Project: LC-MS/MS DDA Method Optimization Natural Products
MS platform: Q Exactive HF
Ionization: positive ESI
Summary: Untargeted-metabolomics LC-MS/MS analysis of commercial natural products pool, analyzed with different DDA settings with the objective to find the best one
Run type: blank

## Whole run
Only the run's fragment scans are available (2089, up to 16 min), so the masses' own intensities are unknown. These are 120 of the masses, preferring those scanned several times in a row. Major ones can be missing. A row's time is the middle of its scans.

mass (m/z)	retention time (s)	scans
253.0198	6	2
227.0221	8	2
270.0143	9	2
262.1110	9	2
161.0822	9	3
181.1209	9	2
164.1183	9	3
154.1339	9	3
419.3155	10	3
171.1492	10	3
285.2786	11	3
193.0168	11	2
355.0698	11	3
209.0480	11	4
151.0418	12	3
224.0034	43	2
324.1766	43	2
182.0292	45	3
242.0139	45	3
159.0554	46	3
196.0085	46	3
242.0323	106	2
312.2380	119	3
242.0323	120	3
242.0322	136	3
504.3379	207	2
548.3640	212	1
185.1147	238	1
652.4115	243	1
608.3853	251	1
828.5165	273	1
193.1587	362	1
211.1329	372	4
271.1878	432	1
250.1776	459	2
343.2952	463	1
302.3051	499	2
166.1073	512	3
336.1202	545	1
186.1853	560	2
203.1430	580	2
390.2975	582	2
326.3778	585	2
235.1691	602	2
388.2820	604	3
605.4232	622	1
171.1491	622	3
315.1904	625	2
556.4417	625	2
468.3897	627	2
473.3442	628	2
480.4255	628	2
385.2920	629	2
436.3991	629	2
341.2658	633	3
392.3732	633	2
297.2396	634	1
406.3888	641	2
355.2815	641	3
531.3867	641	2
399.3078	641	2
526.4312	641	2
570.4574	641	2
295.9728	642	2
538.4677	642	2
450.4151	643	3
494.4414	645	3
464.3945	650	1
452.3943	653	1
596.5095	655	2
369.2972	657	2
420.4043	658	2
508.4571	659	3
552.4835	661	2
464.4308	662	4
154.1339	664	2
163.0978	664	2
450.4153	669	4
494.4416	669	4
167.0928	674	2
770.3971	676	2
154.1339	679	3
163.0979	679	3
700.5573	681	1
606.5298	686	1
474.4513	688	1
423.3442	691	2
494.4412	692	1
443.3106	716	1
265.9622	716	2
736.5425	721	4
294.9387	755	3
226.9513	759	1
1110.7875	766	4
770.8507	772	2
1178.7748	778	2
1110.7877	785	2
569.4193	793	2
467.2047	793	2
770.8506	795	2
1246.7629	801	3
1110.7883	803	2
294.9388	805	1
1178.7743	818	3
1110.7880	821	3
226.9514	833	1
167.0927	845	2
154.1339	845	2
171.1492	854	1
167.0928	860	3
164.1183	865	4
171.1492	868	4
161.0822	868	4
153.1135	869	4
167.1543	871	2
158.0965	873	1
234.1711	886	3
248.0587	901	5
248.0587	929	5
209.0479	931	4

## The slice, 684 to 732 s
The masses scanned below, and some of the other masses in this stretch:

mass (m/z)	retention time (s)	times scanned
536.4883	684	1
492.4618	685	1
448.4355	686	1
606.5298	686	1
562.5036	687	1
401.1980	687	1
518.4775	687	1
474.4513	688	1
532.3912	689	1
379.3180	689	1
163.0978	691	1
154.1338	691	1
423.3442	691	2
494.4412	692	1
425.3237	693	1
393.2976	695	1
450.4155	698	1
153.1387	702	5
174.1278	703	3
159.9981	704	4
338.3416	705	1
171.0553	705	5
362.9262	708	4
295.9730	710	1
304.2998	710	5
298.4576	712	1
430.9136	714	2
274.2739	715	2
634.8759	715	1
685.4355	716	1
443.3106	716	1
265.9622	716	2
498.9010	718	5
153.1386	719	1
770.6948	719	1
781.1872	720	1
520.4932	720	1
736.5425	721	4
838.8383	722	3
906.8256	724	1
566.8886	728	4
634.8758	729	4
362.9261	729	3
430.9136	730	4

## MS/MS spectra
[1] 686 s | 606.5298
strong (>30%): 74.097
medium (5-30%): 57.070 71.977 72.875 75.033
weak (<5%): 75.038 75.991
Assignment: Ranked ion formulas (unconfirmed): C34H72NO7+, score 0.23. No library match.

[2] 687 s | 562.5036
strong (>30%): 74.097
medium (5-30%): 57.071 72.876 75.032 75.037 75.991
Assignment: Ranked ion formulas (unconfirmed): C32H68NO6+, score 0.24. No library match.

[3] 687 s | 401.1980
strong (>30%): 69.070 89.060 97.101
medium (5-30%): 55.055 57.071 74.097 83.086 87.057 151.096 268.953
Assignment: Ranked ion formulas (unconfirmed): C24H25N4O2+, score 0.13. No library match.

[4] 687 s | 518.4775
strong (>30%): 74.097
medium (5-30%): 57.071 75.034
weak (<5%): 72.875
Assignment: Ranked ion formulas (unconfirmed): C30H64NO5+, score 0.12. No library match.

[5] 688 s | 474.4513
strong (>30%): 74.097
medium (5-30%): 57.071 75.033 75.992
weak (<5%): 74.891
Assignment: Best ion formula, uncertain: C28H60NO4+. Class: Glycerolipids.
Peak formulas, by exact mass: m/z 57.071 C4H9+

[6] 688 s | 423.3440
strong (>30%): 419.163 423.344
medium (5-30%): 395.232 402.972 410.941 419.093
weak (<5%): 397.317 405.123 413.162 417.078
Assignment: Best ion formula, uncertain: C24H48NaO4+. This ion alone may not settle the call.

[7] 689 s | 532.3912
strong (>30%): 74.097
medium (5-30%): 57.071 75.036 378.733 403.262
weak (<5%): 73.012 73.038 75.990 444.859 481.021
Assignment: Best ion formula, uncertain: C32H55NO3P+. A better scan would help confirm this.
Peak formulas, by exact mass: m/z 57.071 C4H9+

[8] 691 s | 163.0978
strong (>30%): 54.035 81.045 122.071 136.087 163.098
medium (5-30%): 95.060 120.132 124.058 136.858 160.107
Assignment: The ion is C8H11N4+. A better scan would help confirm this.
Peak formulas, by exact mass: m/z 54.035 C3H4N+ (C5H7N3 lost) | m/z 81.045 C4H5N2+ (C4H6N2 lost) | m/z 95.060 C5H7N2+ (C3H4N2 lost) | m/z 122.071 C6H8N3+ (C2H3N lost) | m/z 136.087 C7H10N3+ (HCN lost) | m/z 163.098 precursor

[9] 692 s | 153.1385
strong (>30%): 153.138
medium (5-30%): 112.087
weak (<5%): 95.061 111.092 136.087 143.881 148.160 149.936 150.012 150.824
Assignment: The ion is C9H17N2+. A better scan would help confirm this.

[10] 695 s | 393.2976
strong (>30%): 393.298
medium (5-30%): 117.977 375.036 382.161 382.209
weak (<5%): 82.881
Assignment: The ion is C22H42NaO4+. This ion alone may not settle the call.

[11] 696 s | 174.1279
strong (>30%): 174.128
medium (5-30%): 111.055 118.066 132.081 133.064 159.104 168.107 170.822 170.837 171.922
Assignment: Ion C12H16N+, likely [M+H]+ of C12H15N; structure open.

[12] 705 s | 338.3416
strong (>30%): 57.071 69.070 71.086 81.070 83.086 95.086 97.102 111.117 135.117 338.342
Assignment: Probably FA 22:1 amide, C22H43NO, as [M+H]+.
Peak formulas, by exact mass: m/z 57.071 C4H9+ | m/z 69.070 C5H9+ | m/z 71.086 C5H11+ | m/z 81.070 C6H9+ | m/z 83.086 C6H11+ | m/z 95.086 C7H11+ | m/z 97.102 C7H13+ | m/z 111.117 C8H15+ | m/z 135.117 C10H15+ | m/z 338.342 precursor

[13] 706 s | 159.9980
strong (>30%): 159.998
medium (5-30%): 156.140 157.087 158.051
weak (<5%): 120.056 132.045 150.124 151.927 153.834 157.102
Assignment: No confident formula. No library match.

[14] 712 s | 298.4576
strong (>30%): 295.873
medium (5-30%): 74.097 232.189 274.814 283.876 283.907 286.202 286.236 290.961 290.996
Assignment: No confident formula. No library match.

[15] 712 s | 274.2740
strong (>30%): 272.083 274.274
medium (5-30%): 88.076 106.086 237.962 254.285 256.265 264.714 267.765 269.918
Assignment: The ion is C16H36NO2+.

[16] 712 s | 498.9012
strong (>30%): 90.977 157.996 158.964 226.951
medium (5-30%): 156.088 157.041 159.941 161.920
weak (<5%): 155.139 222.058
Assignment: Reads as salt cluster ion.

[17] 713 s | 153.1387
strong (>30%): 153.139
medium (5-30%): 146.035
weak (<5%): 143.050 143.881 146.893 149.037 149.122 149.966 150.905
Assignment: Best ion formula, uncertain: C9H17N2+.

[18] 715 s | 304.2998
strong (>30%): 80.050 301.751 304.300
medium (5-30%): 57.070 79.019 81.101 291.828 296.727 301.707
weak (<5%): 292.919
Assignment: Best ion formula, uncertain: C21H38N+.

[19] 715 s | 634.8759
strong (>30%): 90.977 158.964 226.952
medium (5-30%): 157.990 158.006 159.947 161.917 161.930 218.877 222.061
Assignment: Reads as salt cluster ion.

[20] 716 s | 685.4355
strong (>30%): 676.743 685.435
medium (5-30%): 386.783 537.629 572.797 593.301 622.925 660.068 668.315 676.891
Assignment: The ion is C42H63NaO4P+. This ion alone may not settle the call.

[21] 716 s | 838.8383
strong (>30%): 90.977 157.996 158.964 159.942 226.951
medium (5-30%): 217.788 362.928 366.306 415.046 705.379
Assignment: Reads as salt cluster ion. A better scan would help confirm this.

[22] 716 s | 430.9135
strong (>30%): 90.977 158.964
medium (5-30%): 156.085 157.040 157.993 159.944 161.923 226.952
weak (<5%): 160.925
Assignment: Reads as salt cluster ion.

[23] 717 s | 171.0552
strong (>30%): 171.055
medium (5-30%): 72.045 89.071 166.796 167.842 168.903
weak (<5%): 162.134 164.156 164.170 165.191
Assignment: No confident formula. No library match.

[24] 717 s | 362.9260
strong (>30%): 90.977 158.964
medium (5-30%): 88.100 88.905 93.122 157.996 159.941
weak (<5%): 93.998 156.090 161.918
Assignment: Reads as salt cluster ion.

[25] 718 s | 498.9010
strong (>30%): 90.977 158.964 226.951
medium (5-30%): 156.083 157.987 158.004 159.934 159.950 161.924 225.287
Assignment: Reads as salt cluster ion.

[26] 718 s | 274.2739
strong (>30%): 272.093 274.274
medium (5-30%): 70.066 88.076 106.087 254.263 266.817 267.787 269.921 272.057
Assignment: The ion is C16H36NO2+. A better scan would help confirm this.

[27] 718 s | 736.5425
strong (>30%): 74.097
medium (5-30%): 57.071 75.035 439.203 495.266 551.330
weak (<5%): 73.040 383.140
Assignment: Ranked ion formulas (unconfirmed): C46H75NO4P+, score 0.11. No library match.

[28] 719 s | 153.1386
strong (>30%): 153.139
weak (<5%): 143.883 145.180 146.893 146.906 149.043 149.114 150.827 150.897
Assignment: Best ion formula, uncertain: C9H17N2+.

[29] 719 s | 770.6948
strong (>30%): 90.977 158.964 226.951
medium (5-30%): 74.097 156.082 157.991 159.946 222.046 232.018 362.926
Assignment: No confident formula. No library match.

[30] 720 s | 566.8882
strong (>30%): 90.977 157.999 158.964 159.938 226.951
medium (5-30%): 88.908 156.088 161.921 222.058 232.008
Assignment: Reads as salt cluster ion.

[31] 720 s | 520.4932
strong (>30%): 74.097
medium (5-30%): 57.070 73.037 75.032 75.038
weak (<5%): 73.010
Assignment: No confident formula. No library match.

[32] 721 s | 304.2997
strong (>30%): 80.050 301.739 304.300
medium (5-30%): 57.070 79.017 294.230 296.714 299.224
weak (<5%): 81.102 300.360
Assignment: The ion is C21H38N+.

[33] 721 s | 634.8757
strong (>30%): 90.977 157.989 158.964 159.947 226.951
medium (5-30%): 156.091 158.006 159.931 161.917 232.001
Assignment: Reads as salt cluster ion.

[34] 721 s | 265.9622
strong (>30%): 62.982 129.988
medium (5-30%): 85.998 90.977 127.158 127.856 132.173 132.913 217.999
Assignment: Reads as inorganic or metal-containing ion.

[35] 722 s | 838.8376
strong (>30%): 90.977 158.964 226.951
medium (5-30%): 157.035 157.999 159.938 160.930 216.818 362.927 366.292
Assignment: Reads as salt cluster ion. A better scan would help confirm this.

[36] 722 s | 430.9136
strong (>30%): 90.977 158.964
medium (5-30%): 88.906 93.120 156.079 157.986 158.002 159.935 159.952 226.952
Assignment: Reads as salt cluster ion.

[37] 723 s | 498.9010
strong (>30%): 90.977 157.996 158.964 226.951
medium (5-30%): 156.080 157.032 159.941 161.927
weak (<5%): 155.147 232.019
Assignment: Reads as salt cluster ion.

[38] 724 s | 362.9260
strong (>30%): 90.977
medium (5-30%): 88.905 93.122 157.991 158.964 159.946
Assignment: Reads as salt cluster ion.

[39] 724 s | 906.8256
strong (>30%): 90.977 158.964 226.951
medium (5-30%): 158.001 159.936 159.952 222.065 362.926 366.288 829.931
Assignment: Reads as salt cluster ion.

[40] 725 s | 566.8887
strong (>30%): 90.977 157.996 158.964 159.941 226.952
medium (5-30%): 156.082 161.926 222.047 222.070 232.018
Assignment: Reads as salt cluster ion.

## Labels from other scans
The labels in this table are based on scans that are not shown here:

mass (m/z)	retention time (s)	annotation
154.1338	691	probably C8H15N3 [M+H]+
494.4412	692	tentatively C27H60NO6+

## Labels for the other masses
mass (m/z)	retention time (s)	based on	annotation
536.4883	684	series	probably a PEG-type polymer or detergent, one of a series with steps of C2H4O
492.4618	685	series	probably a PEG-type polymer or detergent, one of a series with steps of C2H4O
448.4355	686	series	probably a PEG-type polymer or detergent, one of a series with steps of C2H4O
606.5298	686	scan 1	unknown
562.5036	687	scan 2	unknown
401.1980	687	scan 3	unknown
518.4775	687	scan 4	unknown
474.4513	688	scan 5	tentatively C28H60NO4+
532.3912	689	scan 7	tentatively C32H55NO3P+
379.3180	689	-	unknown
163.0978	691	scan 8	probably C8H11N4+
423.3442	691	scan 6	tentatively C24H48NaO4+
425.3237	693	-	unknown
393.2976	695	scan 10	probably C22H42NaO4+
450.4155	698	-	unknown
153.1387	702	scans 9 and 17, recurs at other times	probably C9H17N2+ (perhaps background, or a peak's tail)
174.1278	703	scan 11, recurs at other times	probably C12H15N [M+H]+ (perhaps background, or a peak's tail)
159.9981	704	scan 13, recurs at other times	unknown (perhaps background, or a peak's tail)
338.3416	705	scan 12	likely FA 22:1 amide, C22H43NO [M+H]+, usually a lab contaminant
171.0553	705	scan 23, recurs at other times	unknown (perhaps background, or a peak's tail)
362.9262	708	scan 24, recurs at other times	probably a salt cluster ion (perhaps background, or a peak's tail)
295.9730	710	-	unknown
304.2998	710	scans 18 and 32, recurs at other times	tentatively C21H38N+ (perhaps background, or a peak's tail)
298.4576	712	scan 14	unknown
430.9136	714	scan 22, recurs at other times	probably a salt cluster ion (perhaps background, or a peak's tail)
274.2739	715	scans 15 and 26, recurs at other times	probably C16H36NO2+ (perhaps background, or a peak's tail)
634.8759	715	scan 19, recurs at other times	probably a salt cluster ion (perhaps background, or a peak's tail)
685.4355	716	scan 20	probably C42H63NaO4P+
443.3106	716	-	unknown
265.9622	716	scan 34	probably an inorganic or metal-containing ion
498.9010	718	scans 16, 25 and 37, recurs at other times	probably a salt cluster ion (perhaps background, or a peak's tail)
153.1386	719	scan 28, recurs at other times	tentatively C9H17N2+ (perhaps background, or a peak's tail)
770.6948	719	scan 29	unknown
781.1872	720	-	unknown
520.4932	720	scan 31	unknown
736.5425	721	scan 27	unknown
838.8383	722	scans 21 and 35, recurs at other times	probably a salt cluster ion (perhaps background, or a peak's tail)
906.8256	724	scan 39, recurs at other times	probably a salt cluster ion (perhaps background, or a peak's tail)
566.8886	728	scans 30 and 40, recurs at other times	probably a salt cluster ion (perhaps background, or a peak's tail)
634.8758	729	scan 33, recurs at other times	probably a salt cluster ion (perhaps background, or a peak's tail)
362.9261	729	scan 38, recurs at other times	probably a salt cluster ion (perhaps background, or a peak's tail)
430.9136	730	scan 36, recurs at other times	probably a salt cluster ion (perhaps background, or a peak's tail)